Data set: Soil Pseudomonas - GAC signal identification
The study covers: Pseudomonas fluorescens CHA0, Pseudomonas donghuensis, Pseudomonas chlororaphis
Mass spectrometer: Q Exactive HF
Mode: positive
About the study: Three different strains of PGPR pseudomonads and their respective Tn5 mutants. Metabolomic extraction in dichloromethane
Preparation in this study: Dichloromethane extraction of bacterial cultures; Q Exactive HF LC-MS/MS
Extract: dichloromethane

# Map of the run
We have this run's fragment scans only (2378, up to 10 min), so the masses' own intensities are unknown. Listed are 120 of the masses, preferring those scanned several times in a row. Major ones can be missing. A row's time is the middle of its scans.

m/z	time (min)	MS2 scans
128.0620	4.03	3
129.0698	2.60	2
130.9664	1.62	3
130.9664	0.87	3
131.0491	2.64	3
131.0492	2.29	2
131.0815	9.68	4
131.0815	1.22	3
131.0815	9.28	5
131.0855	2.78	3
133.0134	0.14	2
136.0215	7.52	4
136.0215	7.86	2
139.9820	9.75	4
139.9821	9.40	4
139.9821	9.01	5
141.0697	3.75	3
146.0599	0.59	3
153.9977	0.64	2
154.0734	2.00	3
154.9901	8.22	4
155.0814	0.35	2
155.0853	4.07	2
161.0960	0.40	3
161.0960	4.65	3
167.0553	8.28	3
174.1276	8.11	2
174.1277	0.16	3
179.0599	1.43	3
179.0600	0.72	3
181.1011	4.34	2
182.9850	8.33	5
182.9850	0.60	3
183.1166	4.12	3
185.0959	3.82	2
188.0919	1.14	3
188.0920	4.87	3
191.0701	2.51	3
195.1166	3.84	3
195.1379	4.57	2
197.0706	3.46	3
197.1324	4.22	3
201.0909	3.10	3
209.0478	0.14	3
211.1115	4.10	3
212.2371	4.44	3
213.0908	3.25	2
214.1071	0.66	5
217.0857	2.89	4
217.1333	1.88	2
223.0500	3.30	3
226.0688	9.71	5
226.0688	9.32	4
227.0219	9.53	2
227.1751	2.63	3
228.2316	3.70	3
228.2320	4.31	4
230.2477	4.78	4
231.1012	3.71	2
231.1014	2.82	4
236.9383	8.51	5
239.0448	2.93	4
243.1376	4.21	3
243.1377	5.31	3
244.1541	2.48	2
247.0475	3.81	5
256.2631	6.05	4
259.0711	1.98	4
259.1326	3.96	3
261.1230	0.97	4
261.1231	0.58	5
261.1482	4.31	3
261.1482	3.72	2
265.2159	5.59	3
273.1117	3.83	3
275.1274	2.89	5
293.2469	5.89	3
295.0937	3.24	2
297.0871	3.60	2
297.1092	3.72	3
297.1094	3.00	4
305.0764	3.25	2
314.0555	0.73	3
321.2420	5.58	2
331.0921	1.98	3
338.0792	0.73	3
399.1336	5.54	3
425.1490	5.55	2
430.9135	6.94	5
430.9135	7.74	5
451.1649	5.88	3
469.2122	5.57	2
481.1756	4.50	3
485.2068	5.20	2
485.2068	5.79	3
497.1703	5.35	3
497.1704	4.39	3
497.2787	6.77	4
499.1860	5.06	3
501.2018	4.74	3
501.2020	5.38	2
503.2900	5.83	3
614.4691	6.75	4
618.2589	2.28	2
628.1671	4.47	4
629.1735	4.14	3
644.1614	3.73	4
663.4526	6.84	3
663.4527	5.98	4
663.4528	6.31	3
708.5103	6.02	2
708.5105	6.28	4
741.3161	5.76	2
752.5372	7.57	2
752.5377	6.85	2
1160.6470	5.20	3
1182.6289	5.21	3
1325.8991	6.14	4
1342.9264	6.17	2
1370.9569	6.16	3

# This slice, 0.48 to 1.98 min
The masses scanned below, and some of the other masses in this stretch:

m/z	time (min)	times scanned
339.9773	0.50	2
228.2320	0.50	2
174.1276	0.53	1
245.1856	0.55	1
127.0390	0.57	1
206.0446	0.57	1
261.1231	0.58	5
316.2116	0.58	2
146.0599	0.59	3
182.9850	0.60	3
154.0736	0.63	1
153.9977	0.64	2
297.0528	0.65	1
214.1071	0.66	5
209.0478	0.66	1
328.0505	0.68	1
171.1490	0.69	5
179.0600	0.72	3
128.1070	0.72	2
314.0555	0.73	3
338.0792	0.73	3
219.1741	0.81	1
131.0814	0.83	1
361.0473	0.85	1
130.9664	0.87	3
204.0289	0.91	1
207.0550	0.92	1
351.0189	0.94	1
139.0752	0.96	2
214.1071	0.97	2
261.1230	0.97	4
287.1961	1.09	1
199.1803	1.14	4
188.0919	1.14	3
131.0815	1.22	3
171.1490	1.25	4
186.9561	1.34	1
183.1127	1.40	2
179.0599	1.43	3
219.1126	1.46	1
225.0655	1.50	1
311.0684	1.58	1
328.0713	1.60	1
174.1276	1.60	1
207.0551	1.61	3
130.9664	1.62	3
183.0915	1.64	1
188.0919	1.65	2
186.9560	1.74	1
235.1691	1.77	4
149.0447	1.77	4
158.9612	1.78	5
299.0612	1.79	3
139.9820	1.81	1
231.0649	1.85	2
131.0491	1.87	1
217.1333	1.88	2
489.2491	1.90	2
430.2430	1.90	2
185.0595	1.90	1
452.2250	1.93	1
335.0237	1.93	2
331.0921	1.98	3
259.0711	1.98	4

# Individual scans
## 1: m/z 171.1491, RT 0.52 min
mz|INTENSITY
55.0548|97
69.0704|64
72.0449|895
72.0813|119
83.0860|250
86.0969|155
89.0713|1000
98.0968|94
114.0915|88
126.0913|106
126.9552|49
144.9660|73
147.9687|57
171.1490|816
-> Ion C9H19N2O+, likely [M+H]+ of C9H18N2O; structure open.
Possible structures for C9H18N2O [M+H]+ (probability): 3-Cyclohexyl-1,1-dimethylurea, CN(C)C(=O)NC1CCCCC1, p=37%; none of these, p=63%
Fragment ions: 171.1490: C9H19N2O+ (precursor); 126.0913: C7H12NO+ (C2H7N lost); 114.0915: C6H12NO+ (C3H7N lost); 98.0968: C6H12N+ (C3H7NO lost); 89.0713: C3H9N2O+ (C6H10 lost); 86.0969: C5H12N+ (C4H7NO lost); 83.0860: C6H11+ (C3H8N2O lost); 72.0813: C4H10N+ (C5H9NO lost); 72.0449: C3H6NO+ (C6H13N lost); 69.0704: C5H9+; 55.0548: C4H7+

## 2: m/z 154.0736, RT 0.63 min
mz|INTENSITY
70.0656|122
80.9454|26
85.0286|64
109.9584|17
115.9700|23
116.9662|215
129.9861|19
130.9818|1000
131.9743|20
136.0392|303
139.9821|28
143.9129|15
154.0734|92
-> Small ions: 85.0286 C4H5O2+. No formula scored well. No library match.

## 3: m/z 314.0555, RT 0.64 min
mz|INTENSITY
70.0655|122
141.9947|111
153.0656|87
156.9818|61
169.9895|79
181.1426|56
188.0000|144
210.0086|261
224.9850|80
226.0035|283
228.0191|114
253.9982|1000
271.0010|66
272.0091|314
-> Precursor loses C3H6 to 272.0091. Small ions: 153.0656 C7H9N2O2+, 70.0655 C4H8N+. Candidate ion formulas, none certain: C10H12N5O5S+ 0.34. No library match.

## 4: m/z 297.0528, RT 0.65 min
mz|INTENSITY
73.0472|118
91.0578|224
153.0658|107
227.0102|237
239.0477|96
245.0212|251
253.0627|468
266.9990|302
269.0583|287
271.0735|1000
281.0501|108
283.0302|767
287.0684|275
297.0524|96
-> Probably not a sample metabolite as such: iron adduct ion, FeC11H17N2O4+.

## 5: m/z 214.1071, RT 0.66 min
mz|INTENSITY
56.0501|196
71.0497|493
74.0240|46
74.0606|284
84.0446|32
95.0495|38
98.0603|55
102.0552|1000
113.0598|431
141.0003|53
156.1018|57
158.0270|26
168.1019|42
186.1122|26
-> [M+H]+, C10H15NO4, N(C(=O)CC(=O)CCC)C1CCOC1=O, 3-oxo-C6-homoserine lactone [level 2]. Class: Organic acids and derivatives > Carboxylic acids and derivatives.
Fragment ions: 186.1122: C9H16NO3+ (CO lost); 168.1019: C9H14NO2+ (CH2O2 lost); 156.1018: C8H14NO2+ (C2H2O2 lost); 113.0598: C6H9O2+ (*C(=O)CC(=O)CCC); 102.0552: C4H8NO2+ (*NC1CCOC1=O); 98.0603: C5H8NO+; 95.0495: C6H7O+; 84.0446: C4H6NO+; 74.0606: C3H8NO+; 74.0240: C2H4NO2+; 71.0497: C4H7O+ (*C(=O)CCC); 56.0501: C3H6N+

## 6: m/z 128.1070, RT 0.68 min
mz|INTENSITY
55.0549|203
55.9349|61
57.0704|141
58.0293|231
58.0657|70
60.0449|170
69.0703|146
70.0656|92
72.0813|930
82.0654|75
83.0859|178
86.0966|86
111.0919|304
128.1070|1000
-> Composition C7H14NO+; not identified further.
Fragment ions: 128.1070: C7H14NO+ (precursor); 86.0966: C5H12N+ (C2H2O lost); 83.0859: C6H11+ (CH3NO lost); 82.0654: C5H8N+ (C2H6O lost); 72.0813: C4H10N+ (C3H4O lost); 70.0656: C4H8N+ (C3H6O lost); 69.0703: C5H9+ (C2H5NO lost); 60.0449: C2H6NO+ (C5H8 lost); 58.0657: C3H8N+ (C4H6O lost); 58.0293: C2H4NO+ (C5H10 lost); 57.0704: C4H9+ (C3H5NO lost); 55.0549: C4H7+ (C3H7NO lost)

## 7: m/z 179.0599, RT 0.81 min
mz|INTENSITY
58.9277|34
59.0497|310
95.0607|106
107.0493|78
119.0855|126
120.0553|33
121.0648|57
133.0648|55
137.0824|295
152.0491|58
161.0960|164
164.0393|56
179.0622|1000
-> Precursor loses HCN to 152.0491. No formula scored well. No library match.

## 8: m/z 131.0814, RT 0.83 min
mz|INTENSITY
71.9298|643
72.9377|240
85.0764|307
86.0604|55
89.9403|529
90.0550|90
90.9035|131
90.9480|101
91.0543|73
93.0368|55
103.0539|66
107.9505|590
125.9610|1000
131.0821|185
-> Ion C5H11N2O2+, likely [M+H]+ of C5H10N2O2; structure open. Some main peaks are unassigned, so the spectrum may be mixed.

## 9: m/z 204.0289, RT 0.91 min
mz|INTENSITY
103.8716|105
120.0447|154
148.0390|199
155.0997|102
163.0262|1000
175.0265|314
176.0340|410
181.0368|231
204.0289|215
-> Best ion formula, uncertain: C10H6NO4+.
Possible structures for C10H5NO4 [M+H]+ (probability): 6H-[1,4]dioxino[2,3-f]indole-7,8-dione, O=c1[nH]c2cc3occoc3cc2c1=O, p=8%; Paerucumarin, [C-]#[N+]c1cc2cc(O)c(O)cc2oc1=O, p=4%; 7H-[1,4]dioxino[2,3-e]indole-8,9-dione, O=c1[nH]c2ccc3occoc3c2c1=O, p=3%; none of these, p=85%
Fragment ions: 204.0289: C10H6NO4+ (precursor); 176.0340: C9H6NO3+ (CO lost); 175.0265: C9H5NO3+•; 163.0262: C8H5NO3+•; 148.0390: C8H6NO2+ (C2O2 lost); 120.0447: C7H6NO+ (C3O3 lost)

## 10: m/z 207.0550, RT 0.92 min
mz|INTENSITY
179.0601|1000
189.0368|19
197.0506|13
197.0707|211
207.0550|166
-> Best structure, with high confidence: phenazine-1-carboxylic acid, O=C(O)c1cccc2nc3ccccc3nc12 (C13H8N2O2, [M+H-H2O]+).
Possible structures for C13H8N2O2 [M+H-H2O]+ (probability): phenazine-1-carboxylic acid, O=C(O)c1cccc2nc3ccccc3nc12, p=96%; none of these, p=4%
Fragment ions: 207.0550: C13H7N2O+ (precursor); 179.0601: C12H7N2+ (CO lost)

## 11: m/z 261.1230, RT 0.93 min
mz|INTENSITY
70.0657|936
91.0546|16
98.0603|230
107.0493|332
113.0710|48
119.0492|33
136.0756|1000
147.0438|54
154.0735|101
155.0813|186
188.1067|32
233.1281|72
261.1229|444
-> Neutral formula C14H16N2O3 ([M+H]+); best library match cyclo(tyrosyl-prolyl), SMILES O=C1C(Cc2ccc(O)cc2)N=C(O)C2CCCN12.
Fragment ions: 261.1229: C14H17N2O3+ (precursor); 233.1281: C13H17N2O2+ (CO lost); 188.1067: C12H14NO+ (C2H3NO2 lost); 155.0813: C7H11N2O2+ (*C1N=C(O)C2CCCN2C1=O); 154.0735: C7H10N2O2+•; 147.0438: C9H7O2+; 136.0756: C8H10NO+ tyrosine immonium; 119.0492: C8H7O+; 113.0710: C5H9N2O+; 107.0493: C7H7O+ hydroxybenzyl; 98.0603: C5H8NO+; 70.0657: C4H8N+ pyrrolinium (proline/pyrrolidine immonium)

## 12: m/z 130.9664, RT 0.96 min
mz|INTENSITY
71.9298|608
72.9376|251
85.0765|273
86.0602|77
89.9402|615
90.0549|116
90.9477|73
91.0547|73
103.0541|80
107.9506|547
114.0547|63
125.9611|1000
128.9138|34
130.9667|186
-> Reads as inorganic or metal-containing ion.

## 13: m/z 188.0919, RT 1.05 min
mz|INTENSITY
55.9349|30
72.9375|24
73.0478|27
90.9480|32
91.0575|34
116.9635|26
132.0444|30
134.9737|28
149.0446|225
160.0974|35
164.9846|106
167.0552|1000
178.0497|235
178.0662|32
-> Reads as siloxane background ion.

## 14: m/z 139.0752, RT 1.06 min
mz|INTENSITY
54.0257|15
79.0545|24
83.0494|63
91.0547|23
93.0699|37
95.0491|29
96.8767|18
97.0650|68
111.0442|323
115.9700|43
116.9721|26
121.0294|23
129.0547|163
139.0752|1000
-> Composition C8H11O2+; not identified further.
Fragment ions: 139.0752: C8H11O2+ (precursor); 111.0442: C6H7O2+ (C2H4 lost); 97.0650: C6H9O+ (C2H2O lost); 95.0491: C6H7O+ (C2H4O lost); 93.0699: C7H9+ (CH2O2 lost); 91.0547: C7H7+ (CH4O2 lost); 83.0494: C5H7O+ (C3H4O lost); 79.0545: C6H7+ (C2H4O2 lost)

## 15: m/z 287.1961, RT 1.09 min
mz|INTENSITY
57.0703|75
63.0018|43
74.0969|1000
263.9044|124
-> Ion C14H27N2O4+, likely [M+H]+ of C14H26N2O4; structure open. Likely class: Carboxylic acids and derivatives.
Fragment ions: 74.0969: C4H12N+; 57.0703: C4H9+

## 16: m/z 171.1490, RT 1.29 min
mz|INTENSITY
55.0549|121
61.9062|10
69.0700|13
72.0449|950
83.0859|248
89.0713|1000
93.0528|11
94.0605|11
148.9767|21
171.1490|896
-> Ion C9H19N2O+, likely [M+H]+ of C9H18N2O; structure open.
Possible structures for C9H18N2O [M+H]+ (probability): 3-Cyclohexyl-1,1-dimethylurea, CN(C)C(=O)NC1CCCCC1, p=28%; none of these, p=72%
Fragment ions: 171.1490: C9H19N2O+ (precursor); 89.0713: C3H9N2O+ (C6H10 lost); 83.0859: C6H11+ (C3H8N2O lost); 72.0449: C3H6NO+ (C6H13N lost); 55.0549: C4H7+

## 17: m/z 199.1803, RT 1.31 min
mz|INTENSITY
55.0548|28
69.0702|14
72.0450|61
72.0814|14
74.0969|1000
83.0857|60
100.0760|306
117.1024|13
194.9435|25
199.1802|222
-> Ion C11H23N2O+, likely [M+H]+ of C11H22N2O; structure open. Likely class: Organic carbonic acids and derivatives.
Possible structures for C11H22N2O [M+H]+ (probability): 3-cyclohexyl-1,1-diethylurea, CCN(CC)C(=O)NC1CCCCC1, p=20%; none of these, p=80%
Fragment ions: 199.1802: C11H23N2O+ (precursor); 100.0760: C5H10NO+ (C6H13N lost); 83.0857: C6H11+; 74.0969: C4H12N+; 72.0450: C3H6NO+

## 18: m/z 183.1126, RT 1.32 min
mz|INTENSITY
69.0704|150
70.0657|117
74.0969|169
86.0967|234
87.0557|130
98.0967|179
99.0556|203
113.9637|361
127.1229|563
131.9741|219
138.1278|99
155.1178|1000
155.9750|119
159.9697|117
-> Composition C9H15N2O2+; not identified further. Likely class: Carboxylic acids and derivatives.
Possible structures for C9H14N2O2 [M+H]+ (probability): Cyclo(dehydroala-Leu), C=C1NC(=O)C(CC(C)C)NC1=O, p=22%; Cyclo-(dehydroAla-Ile), C=C1NC(=O)C(C(C)CC)NC1=O, p=4%; none of these, p=74%
Fragment ions: 155.1178: C8H15N2O+ (CO lost); 127.1229: C7H15N2+ (C2O2 lost); 99.0556: C4H7N2O+ (C5H8O lost); 98.0967: C6H12N+ (C3H3NO2 lost); 87.0557: C3H7N2O+ (C6H8O lost); 86.0967: C5H12N+ (C4H3NO2 lost); 74.0969: C4H12N+; 70.0657: C4H8N+; 69.0704: C5H9+

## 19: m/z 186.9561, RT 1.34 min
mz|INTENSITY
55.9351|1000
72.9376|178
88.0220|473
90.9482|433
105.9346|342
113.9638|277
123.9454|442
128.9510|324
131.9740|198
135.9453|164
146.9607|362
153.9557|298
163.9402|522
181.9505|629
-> Reads as inorganic or metal-containing ion.

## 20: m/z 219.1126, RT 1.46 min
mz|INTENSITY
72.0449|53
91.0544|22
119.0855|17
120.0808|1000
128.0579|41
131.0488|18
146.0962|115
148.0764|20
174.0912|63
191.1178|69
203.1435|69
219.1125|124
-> Composition C12H15N2O2+; not identified further. Likely class: Carboxylic acids and derivatives.
Possible structures for C12H14N2O2 [M+H]+ (probability): Cyclo(L-Phe-Ala), CC1NC(=O)C(Cc2ccccc2)NC1=O, p=46%; none of these, p=54%
Fragment ions: 219.1125: C12H15N2O2+ (precursor); 191.1178: C11H15N2O+ (CO lost); 174.0912: C11H12NO+ (CH3NO lost); 146.0962: C10H12N+ (C2H3NO2 lost); 120.0808: C8H10N+ (C4H5NO2 lost); 72.0449: C3H6NO+

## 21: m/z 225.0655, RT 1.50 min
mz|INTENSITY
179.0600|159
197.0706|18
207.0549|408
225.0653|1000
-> Likely phenazine-1-carboxylic acid, O=C(O)c1cccc2nc3ccccc3nc12 (C13H8N2O2, [M+H]+). Likely class: Diazanaphthalenes.
Possible structures for C13H8N2O2 [M+H]+ (probability): phenazine-1-carboxylic acid, O=C(O)c1cccc2nc3ccccc3nc12, p=90%; none of these, p=10%
Fragment ions: 225.0653: C13H9N2O2+ (precursor); 207.0549: C13H7N2O+ (H2O lost); 197.0706: C12H9N2O+ (CO lost); 179.0600: C12H7N2+ (CH2O2 lost)

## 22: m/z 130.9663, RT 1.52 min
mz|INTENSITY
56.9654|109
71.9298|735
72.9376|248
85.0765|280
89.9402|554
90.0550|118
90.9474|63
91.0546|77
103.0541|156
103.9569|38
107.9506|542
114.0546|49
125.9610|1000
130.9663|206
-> Reads as inorganic or metal-containing ion.

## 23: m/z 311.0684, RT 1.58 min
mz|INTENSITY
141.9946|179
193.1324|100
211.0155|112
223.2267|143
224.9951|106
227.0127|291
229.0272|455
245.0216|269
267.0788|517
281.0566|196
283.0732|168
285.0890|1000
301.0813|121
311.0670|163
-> Probably not a sample metabolite as such: iron adduct ion, FeC12H19N2O4+.

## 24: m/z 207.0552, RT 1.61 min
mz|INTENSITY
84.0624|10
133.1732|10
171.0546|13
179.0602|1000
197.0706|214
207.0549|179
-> Tentatively phenazine-1-carboxylic acid, O=C(O)c1cccc2nc3ccccc3nc12 (C13H8N2O2, [M+H-H2O]+).
Possible structures for C13H8N2O2 [M+H-H2O]+ (probability): phenazine-1-carboxylic acid, O=C(O)c1cccc2nc3ccccc3nc12, p=57%; none of these, p=43%
Fragment ions: 207.0549: C13H7N2O+ (precursor); 179.0602: C12H7N2+ (CO lost)

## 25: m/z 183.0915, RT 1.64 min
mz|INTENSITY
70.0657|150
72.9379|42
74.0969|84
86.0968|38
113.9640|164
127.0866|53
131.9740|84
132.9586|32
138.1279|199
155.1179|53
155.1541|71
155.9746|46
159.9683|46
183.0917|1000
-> Small ions: 86.0968 C5H12N+, 74.0969 C4H12N+. Possible markers: 86.0968 (leucine or isoleucine immonium). No formula scored well. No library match.

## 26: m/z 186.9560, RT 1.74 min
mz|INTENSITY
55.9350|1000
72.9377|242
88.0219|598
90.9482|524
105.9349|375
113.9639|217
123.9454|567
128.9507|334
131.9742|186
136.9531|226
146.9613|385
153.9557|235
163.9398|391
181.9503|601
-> Reads as inorganic or metal-containing ion.

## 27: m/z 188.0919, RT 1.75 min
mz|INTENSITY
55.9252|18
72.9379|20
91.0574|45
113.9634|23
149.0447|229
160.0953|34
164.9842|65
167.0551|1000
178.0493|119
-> Reads as siloxane background ion.

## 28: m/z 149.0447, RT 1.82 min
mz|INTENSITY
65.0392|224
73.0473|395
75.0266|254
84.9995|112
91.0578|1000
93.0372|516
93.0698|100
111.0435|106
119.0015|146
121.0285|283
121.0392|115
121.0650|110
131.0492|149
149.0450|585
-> No formula scored well. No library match.

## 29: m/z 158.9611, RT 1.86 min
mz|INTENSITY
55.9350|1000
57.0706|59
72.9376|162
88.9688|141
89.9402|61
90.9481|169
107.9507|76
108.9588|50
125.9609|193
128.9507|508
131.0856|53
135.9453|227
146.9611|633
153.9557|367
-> Reads as inorganic or metal-containing ion.

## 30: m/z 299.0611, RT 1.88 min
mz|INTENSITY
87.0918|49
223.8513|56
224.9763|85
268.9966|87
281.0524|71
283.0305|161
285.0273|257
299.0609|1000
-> Precursor loses H2O to 281.0524. Small ions: 87.0918 C4H11N2+. No formula scored well. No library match.

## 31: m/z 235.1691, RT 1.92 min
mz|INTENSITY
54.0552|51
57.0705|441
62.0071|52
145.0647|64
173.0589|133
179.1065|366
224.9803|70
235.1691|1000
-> Tentatively 3,5-Ditert-butyl-4-hydroxybenzaldehyde, CC(C)(C)c1cc(C=O)cc(C(C)(C)C)c1O (C15H22O2, [M+H]+).
Possible structures for C15H22O2 [M+H]+ (probability): 3,5-Ditert-butyl-4-hydroxybenzaldehyde, CC(C)(C)c1cc(C=O)cc(C(C)(C)C)c1O, p=52%; 3,5-Di-tert-butylsalicylaldehyde, CC(C)(C)c1cc(C=O)c(O)c(C(C)(C)C)c1, p=5%; none of these, p=43%
Fragment ions: 235.1691: C15H23O2+ (precursor); 179.1065: C11H15O2+ (C4H8 lost); 57.0705: C4H9+

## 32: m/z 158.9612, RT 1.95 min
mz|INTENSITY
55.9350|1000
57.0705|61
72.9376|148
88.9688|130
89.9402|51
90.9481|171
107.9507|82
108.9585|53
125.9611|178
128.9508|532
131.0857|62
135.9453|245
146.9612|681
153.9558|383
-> Reads as inorganic or metal-containing ion.

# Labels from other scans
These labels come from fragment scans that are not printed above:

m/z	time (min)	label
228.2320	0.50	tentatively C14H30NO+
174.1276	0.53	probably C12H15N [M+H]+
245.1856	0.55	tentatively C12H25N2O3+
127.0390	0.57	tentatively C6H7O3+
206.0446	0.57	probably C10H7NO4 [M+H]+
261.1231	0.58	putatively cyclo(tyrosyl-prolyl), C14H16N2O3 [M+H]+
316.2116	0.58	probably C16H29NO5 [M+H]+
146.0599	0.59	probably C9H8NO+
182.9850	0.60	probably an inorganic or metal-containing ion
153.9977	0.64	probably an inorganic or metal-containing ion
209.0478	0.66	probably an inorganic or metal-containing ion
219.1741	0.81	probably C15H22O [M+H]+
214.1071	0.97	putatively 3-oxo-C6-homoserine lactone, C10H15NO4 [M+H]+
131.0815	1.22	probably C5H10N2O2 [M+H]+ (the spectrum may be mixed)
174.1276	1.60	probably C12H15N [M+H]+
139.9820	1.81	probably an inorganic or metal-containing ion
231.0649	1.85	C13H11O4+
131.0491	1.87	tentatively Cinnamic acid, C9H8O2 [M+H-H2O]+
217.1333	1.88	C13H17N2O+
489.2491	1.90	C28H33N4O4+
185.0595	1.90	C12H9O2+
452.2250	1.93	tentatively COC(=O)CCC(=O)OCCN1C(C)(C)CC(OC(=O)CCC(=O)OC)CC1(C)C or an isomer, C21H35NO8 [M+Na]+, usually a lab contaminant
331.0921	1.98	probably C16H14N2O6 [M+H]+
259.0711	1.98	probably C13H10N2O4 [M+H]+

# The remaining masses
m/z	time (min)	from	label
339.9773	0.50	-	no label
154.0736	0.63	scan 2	no label
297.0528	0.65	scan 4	probably an iron adduct ion
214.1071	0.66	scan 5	putatively 3-oxo-C6-homoserine lactone, C10H15NO4 [M+H]+
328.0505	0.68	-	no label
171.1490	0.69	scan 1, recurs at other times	probably C9H18N2O [M+H]+ (perhaps background, or a peak's tail)
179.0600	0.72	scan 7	no label
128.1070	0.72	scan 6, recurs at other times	C7H14NO+ (perhaps background, or a peak's tail)
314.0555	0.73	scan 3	no label
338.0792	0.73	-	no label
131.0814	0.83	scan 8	probably C5H10N2O2 [M+H]+ (the spectrum may be mixed)
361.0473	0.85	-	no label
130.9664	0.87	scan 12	probably an inorganic or metal-containing ion
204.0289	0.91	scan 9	tentatively C10H6NO4+
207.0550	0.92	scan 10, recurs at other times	phenazine-1-carboxylic acid, C13H8N2O2 [M+H-H2O]+ (perhaps background, or a peak's tail)
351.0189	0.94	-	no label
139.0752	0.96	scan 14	C8H11O2+
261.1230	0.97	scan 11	putatively cyclo(tyrosyl-prolyl), C14H16N2O3 [M+H]+
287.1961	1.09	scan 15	probably C14H26N2O4 [M+H]+
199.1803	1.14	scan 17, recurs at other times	probably C11H22N2O [M+H]+ (perhaps background, or a peak's tail)
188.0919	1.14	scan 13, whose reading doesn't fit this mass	no label
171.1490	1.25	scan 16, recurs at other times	probably C9H18N2O [M+H]+ (perhaps background, or a peak's tail)
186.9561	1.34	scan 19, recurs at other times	probably an inorganic or metal-containing ion (perhaps background, or a peak's tail)
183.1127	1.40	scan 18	C9H15N2O2+
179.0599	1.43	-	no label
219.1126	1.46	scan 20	C12H15N2O2+
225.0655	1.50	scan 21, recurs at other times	likely phenazine-1-carboxylic acid, C13H8N2O2 [M+H]+ (perhaps background, or a peak's tail)
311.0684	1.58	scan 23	probably an iron adduct ion
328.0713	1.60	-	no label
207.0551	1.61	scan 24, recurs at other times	tentatively phenazine-1-carboxylic acid, C13H8N2O2 [M+H-H2O]+ (perhaps background, or a peak's tail)
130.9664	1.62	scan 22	probably an inorganic or metal-containing ion
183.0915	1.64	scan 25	no label
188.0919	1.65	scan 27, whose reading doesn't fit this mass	no label
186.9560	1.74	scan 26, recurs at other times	probably an inorganic or metal-containing ion (perhaps background, or a peak's tail)
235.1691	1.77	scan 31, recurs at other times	tentatively 3,5-Ditert-butyl-4-hydroxybenzaldehyde, C15H22O2 [M+H]+, usually a lab contaminant (perhaps background, or a peak's tail)
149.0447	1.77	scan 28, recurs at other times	no label (perhaps background, or a peak's tail)
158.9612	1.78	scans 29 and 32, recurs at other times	probably an inorganic or metal-containing ion (perhaps background, or a peak's tail)
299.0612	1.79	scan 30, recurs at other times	no label (perhaps background, or a peak's tail)
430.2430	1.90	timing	probably [M+H]+ of the molecule that gives 452.2250 (C21H35NO8), usually a lab contaminant
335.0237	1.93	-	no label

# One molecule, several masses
- At 1.93 min, 2 masses probably come from one molecule, tentatively COC(=O)CCC(=O)OCCN1C(C)(C)CC(OC(=O)CCC(=O)OC)CC1(C)C or an isomer (C21H35NO8), usually a lab contaminant: 452.2250 [M+Na]+ and 430.2430 [M+H]+.